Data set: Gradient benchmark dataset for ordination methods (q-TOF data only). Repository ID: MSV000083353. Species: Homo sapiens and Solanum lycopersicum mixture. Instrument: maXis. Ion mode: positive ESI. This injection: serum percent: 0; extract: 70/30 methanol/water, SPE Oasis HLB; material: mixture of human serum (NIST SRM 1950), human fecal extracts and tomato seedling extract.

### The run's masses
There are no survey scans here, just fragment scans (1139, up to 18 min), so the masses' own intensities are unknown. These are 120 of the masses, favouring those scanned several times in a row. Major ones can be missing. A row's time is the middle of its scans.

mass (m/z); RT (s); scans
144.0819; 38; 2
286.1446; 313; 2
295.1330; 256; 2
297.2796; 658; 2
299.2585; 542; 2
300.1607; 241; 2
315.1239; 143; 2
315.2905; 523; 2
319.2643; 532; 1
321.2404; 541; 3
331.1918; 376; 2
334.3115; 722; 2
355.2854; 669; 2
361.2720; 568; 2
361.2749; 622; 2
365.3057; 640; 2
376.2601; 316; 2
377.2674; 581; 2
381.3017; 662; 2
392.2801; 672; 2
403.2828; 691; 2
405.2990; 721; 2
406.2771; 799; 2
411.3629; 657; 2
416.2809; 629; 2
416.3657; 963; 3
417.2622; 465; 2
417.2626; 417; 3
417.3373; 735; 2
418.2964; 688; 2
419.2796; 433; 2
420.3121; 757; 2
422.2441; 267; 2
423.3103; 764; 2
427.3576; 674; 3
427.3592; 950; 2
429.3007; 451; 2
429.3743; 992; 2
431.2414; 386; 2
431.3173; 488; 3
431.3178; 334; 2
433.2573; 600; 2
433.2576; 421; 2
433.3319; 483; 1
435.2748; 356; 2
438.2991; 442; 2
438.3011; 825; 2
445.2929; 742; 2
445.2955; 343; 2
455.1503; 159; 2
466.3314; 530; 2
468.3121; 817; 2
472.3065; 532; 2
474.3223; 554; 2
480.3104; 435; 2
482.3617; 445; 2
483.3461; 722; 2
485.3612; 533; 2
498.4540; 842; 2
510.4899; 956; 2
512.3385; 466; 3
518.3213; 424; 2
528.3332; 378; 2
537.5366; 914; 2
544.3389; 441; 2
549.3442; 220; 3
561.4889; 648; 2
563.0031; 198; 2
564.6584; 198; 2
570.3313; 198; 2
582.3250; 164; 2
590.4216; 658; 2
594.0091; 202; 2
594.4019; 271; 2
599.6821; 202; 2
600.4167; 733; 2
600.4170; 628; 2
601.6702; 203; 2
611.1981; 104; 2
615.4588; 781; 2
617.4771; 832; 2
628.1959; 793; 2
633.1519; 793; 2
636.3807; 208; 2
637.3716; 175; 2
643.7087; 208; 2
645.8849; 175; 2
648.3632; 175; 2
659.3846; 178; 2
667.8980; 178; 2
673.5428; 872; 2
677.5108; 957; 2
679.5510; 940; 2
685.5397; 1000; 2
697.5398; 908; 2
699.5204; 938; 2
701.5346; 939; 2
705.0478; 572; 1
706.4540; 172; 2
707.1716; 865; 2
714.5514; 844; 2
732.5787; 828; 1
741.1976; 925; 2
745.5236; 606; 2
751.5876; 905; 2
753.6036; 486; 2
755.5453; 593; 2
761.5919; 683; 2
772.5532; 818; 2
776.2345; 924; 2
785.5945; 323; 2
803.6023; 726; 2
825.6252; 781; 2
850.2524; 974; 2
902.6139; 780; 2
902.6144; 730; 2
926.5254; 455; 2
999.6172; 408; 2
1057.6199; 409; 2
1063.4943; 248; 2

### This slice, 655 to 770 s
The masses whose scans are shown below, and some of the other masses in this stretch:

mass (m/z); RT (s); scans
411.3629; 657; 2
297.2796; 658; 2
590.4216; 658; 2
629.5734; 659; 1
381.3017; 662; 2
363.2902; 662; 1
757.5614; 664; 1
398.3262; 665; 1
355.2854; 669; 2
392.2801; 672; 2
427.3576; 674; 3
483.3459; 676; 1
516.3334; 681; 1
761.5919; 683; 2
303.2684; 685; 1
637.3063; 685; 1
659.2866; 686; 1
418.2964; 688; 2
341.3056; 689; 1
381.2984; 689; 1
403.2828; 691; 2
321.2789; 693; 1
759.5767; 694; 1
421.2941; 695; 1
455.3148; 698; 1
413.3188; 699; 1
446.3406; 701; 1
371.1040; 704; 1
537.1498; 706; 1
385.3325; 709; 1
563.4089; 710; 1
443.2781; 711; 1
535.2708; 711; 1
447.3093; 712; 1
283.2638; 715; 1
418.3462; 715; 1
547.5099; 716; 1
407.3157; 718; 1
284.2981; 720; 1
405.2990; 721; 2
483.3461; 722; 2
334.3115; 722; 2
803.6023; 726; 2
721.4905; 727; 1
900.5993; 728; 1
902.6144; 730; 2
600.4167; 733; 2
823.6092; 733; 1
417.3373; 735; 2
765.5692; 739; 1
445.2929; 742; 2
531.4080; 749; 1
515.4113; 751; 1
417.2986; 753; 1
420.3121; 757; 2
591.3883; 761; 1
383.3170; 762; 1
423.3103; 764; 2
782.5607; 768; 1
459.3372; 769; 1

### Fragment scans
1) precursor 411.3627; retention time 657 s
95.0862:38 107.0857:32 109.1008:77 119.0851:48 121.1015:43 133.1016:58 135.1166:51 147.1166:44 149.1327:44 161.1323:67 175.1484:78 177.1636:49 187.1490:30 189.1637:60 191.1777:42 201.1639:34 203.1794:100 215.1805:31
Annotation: Ion C29H47O+, likely [M+H]+ of C29H46O; structure open. Likely class: Prenol lipids.
Fragment ions: m/z 95.0862 C7H11+; m/z 107.0857 C8H11+; m/z 109.1008 C8H13+; m/z 119.0851 C9H11+; m/z 121.1015 C9H13+; m/z 133.1016 C10H13+; m/z 135.1166 C10H15+; m/z 147.1166 C11H15+; m/z 149.1327 C11H17+; m/z 161.1323 C12H17+; m/z 175.1484 C13H19+; m/z 177.1636 C13H21+; m/z 187.1490 C14H19+; m/z 189.1637 C14H21+; m/z 201.1639 C15H21+; m/z 203.1794 C15H23+; m/z 215.1805 C16H23+ (C13H24O lost)
Possible structures for C29H46O [M+H]+ (probability): 0.26 CC1(C)CCC2CCC3(C)C(=CCC4C5(C)CCC(=O)C(C)(C)C5CCC43C)C2C1; 0.03 CC1CCC2(C)CCC3(C)C(=CCC4C5(C)CCC(=O)C(C)C5CCC43C)C2C1C; 0.71 none of these

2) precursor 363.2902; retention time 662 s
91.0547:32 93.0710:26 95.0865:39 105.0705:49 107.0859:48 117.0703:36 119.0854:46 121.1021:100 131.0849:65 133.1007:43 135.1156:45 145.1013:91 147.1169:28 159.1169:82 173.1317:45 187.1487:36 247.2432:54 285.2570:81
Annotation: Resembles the [M+H-H2O]+ spectrum of [12-hydroxy-6-(hydroxymethyl)-10-methyl-2-(4-methylpent-3-enyl)dodeca-2,6,10-trienyl] acetate (CC(=O)OCC(=CCCC(=CCCC(C)=CCO)CO)CCC=C(C)C, m/z 347.2581); the precursor differs by +CH4. (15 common, 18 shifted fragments) Ion formula C23H39O3+. The scaffold is a hypothesis.
Fragment ions: m/z 91.0547 C7H7+; m/z 95.0865 C7H11+; m/z 105.0705 C8H9+; m/z 107.0859 C8H11+; m/z 117.0703 C9H9+; m/z 119.0854 C9H11+; m/z 121.1021 C9H13+; m/z 131.0849 C10H11+; m/z 133.1007 C10H13+; m/z 145.1013 C11H13+; m/z 147.1169 C11H15+; m/z 159.1169 C12H15+; m/z 173.1317 C13H17+ (C10H22O3 lost); m/z 187.1487 C14H19+ (C9H20O3 lost); m/z 285.2570 C21H33+ (C2H6O3 lost)

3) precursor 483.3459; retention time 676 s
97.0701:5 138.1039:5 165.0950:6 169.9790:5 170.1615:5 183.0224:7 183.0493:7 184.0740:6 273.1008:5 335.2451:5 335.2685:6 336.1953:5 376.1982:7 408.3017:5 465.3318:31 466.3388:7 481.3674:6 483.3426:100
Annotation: Best ion formula, uncertain: C29H48NaO4+. Another ion of the same compound would help confirm this.

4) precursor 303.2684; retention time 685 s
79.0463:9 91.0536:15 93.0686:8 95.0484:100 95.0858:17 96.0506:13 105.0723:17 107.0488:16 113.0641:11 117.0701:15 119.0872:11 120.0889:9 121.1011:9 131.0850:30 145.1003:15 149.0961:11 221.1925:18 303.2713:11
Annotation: Best ion formula, uncertain: C21H35O+. Another ion of the same compound would help confirm this.
Fragment ions: m/z 91.0536 C7H7+; m/z 95.0484 C6H7O+; m/z 95.0858 C7H11+; m/z 107.0488 C7H7O+ (C14H28 lost); m/z 117.0701 C9H9+ (C12H26O lost); m/z 121.1011 C9H13+ (C12H22O lost); m/z 131.0850 C10H11+ (C11H24O lost); m/z 149.0961 C10H13O+ (C11H22 lost); m/z 303.2713 precursor

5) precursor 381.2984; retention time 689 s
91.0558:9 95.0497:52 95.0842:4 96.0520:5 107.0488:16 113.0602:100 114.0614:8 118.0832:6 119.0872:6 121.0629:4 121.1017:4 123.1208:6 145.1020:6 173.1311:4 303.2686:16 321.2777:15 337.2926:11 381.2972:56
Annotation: Ion C21H42NaO4+, likely [M+Na]+ of C21H42O4; structure open. Likely class: Fatty Acyls. Another ion of the same compound would help confirm this.
Fragment ions: m/z 95.0497 C6H7O+; m/z 107.0488 C7H7O+; m/z 113.0602 C6H9O2+; m/z 121.1017 C9H13+; m/z 145.1020 C11H13+; m/z 303.2686 C21H35O+; m/z 321.2777 C19H38NaO2+ (C2H4O2 lost); m/z 381.2972 precursor

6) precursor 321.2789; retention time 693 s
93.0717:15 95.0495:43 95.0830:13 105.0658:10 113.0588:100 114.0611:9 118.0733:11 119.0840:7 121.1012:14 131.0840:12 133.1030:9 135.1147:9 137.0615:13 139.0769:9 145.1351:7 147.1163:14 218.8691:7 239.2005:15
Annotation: Best ion formula, uncertain: C21H37O2+. A better scan would help confirm this.

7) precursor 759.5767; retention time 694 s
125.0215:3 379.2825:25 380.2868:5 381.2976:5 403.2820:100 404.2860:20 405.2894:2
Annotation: Unknown.

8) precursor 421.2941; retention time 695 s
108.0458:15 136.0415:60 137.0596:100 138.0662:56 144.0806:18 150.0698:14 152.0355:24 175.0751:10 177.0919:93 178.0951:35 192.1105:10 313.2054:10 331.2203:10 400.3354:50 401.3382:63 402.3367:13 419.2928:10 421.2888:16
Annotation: Fragments with one fitting formula: 144.0806 C10H10N+, 138.0662 C6H8N3O+.

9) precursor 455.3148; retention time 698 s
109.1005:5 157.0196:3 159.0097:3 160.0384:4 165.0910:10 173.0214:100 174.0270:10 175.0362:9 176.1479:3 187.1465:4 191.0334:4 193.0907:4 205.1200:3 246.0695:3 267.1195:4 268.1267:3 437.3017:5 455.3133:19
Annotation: Best ion formula, uncertain: C27H44NaO4+.
Fragment ions: m/z 109.1005 C8H13+; m/z 165.0910 C10H13O2+; m/z 173.0214 C8H6NaO3+; m/z 175.0362 C8H8NaO3+; m/z 437.3017 C27H42NaO3+ (H2O lost); m/z 455.3133 precursor

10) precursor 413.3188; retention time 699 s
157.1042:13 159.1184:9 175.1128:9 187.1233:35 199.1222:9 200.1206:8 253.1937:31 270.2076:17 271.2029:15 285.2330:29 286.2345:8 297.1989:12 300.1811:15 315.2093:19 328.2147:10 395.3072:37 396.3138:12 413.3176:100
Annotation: Neutral losses: H2O to 395.3072.

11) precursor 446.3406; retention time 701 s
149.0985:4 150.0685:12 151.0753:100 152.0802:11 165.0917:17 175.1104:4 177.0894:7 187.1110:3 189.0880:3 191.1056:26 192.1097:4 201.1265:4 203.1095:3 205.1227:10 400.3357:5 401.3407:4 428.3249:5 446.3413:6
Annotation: Fragments with one fitting formula: 165.0917 C10H13O2+. Candidate ion formulas, none certain: C26H44N3O3+ 0.15.

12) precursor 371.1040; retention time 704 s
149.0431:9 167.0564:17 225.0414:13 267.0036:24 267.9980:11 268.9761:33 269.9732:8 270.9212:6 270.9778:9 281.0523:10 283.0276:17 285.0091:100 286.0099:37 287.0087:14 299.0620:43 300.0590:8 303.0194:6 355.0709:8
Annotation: Likely siloxane background ion.

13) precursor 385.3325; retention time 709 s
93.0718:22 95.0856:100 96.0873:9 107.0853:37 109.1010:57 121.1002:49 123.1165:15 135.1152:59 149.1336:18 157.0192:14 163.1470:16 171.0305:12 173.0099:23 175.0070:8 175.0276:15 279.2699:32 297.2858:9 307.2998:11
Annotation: Fragments with one fitting formula: 123.1165 C9H15+, 109.1010 C8H13+, 107.0853 C8H11+, 95.0856 C7H11+.

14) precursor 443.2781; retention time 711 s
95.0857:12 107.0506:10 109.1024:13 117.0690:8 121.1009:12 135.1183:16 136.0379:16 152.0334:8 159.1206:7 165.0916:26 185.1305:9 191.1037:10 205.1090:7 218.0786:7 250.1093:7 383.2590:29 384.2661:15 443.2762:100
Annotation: Best ion formula, uncertain: C25H40NaO5+.

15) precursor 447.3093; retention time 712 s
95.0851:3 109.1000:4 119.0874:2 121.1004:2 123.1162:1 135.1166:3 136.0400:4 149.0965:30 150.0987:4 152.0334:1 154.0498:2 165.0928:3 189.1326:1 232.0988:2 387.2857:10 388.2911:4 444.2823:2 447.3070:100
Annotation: Fragments with one fitting formula: 149.0965 C10H13O+, 135.1166 C10H15+, 95.0851 C7H11+.

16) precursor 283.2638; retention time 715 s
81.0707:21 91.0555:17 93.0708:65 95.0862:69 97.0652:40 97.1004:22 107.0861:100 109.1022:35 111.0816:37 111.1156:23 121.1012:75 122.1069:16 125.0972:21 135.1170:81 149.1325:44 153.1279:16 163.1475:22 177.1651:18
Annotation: Ion C18H35O2+, likely [M+H]+ of C18H34O2; structure open. Likely class: Fatty Acyls.
Fragment ions: m/z 81.0707 C6H9+; m/z 93.0708 C7H9+; m/z 95.0862 C7H11+ (C11H24O2 lost); m/z 97.0652 C6H9O+ (C12H26O lost); m/z 97.1004 C7H13+ (C11H22O2 lost); m/z 107.0861 C8H11+; m/z 109.1022 C8H13+ (C10H22O2 lost); m/z 121.1012 C9H13+; m/z 125.0972 C8H13O+ (C10H22O lost); m/z 135.1170 C10H15+; m/z 149.1325 C11H17+; m/z 153.1279 C10H17O+ (C8H18O lost)

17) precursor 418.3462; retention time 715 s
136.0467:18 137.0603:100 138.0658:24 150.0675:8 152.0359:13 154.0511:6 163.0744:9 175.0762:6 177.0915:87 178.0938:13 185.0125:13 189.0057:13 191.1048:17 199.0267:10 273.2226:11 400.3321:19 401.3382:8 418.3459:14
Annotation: Fragments with one fitting formula: 137.0603 C8H9O2+. Candidate ion formulas, none certain: C23H49NO3P+ 0.21.

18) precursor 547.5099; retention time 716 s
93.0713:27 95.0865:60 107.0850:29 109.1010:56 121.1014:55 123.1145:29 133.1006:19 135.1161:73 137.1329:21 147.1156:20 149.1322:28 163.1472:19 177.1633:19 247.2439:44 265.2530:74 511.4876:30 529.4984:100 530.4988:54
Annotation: Ion C36H67O3+, likely [M+H]+ of C36H66O3; structure open.
Fragment ions: m/z 95.0865 C7H11+; m/z 107.0850 C8H11+; m/z 109.1010 C8H13+; m/z 121.1014 C9H13+; m/z 133.1006 C10H13+; m/z 135.1161 C10H15+; m/z 137.1329 C10H17+; m/z 149.1322 C11H17+; m/z 177.1633 C13H21+; m/z 265.2530 C18H33O+; m/z 511.4876 C36H63O+ (2 H2O lost); m/z 529.4984 C36H65O2+ (H2O lost)

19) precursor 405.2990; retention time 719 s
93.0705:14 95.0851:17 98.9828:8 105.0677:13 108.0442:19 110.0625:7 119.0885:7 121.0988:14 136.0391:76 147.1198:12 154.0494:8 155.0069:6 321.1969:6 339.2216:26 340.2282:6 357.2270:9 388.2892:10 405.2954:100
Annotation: Fragments with one fitting formula: 95.0851 C7H11+, 93.0705 C7H9+.

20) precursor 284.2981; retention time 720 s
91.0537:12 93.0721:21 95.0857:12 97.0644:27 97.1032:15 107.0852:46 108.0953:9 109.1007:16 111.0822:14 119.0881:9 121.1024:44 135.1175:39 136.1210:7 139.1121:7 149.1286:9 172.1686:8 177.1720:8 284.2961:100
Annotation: Unknown.

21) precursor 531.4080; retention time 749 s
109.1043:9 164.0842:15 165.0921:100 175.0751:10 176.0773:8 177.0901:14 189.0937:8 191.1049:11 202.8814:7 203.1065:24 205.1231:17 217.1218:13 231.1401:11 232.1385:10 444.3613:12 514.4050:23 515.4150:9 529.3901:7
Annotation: Best ion formula, uncertain: C33H55O5+. A better scan would help confirm this.
Fragment ions: m/z 164.0842 C10H12O2+•; m/z 165.0921 C10H13O2+; m/z 175.0751 C11H11O2+; m/z 203.1065 C13H15O2+; m/z 205.1231 C13H17O2+; m/z 217.1218 C14H17O2+; m/z 444.3613 C29H48O3+•
Possible structures for C33H54O5 [M+H]+ (probability): 0.42 vitamin e succinate, Cc1c(C)c2c(c(C)c1OC(=O)CCC(=O)O)CCC(C)(CCCC(C)CCCC(C)CCCC(C)C)O2; 0.58 none of these

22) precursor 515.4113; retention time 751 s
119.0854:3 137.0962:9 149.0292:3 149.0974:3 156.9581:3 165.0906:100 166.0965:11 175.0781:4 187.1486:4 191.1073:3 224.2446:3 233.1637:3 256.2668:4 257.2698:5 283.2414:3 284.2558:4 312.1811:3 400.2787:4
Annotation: Ion formula C33H55O4+; adduct and structure open.
Fragment ions: m/z 137.0962 C9H13O+; m/z 165.0906 C10H13O2+; m/z 187.1486 C14H19+

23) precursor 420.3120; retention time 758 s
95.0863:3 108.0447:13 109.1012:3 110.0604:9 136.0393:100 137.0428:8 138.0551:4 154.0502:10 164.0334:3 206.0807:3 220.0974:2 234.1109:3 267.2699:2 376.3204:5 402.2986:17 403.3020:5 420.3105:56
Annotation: Ion formula C25H42NO4+; adduct and structure open. Likely class: Benzene and substituted derivatives.
Fragment ions: m/z 108.0447 C6H6NO+; m/z 110.0604 C6H8NO+; m/z 136.0393 C7H6NO2+; m/z 154.0502 C7H8NO3+; m/z 376.3204 C24H42NO2+ (CO2 lost); m/z 420.3105 precursor

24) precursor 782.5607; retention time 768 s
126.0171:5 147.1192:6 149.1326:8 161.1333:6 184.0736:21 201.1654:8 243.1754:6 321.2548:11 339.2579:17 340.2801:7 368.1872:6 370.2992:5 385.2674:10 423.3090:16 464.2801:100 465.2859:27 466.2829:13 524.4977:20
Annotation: Fragments with one fitting formula: 161.1333 C12H17+, 149.1326 C11H17+.

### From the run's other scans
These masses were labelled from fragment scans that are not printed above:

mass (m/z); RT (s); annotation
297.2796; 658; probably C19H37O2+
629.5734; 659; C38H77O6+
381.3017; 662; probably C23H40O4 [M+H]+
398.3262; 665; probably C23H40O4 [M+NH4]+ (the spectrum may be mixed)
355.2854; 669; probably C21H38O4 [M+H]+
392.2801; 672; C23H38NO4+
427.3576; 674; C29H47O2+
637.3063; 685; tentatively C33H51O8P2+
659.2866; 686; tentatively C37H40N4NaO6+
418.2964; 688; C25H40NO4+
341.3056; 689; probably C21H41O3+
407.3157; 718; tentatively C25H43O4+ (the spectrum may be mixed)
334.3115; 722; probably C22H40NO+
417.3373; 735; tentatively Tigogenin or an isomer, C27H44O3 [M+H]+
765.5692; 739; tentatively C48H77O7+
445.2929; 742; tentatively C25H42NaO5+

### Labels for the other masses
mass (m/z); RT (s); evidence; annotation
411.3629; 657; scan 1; probably C29H46O [M+H]+
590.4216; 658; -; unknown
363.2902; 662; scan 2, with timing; probably [M+H-H2O]+ of the molecule that gives 381.3017 (C23H40O4)
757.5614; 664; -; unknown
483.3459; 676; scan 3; tentatively C29H48NaO4+
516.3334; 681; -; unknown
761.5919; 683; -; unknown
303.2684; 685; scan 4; tentatively C21H35O+
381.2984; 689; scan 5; probably C21H42O4 [M+Na]+
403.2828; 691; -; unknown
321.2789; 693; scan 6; tentatively C21H37O2+
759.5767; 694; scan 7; unknown
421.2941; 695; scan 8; unknown
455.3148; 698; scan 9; tentatively C27H44NaO4+
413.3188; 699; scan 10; unknown
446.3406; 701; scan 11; unknown
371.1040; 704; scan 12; probably a siloxane background ion
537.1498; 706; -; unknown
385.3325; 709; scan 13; unknown
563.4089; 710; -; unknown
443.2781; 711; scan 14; tentatively C25H40NaO5+
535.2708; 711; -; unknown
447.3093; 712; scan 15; unknown
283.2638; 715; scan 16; probably C18H34O2 [M+H]+
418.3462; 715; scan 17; unknown
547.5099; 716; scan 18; probably C36H66O3 [M+H]+
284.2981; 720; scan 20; unknown
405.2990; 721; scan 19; unknown
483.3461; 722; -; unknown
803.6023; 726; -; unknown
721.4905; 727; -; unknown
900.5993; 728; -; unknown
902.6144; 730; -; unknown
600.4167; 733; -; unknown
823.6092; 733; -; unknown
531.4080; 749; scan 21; tentatively C33H55O5+
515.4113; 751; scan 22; C33H55O4+
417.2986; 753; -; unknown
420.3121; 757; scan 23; C25H42NO4+
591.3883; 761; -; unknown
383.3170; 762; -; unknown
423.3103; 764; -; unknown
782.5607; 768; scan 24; unknown
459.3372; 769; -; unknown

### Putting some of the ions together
- At 662 s, 2 masses probably come from one molecule, C23H40O4: 381.3017 [M+H]+ and 363.2902 [M+H-H2O]+.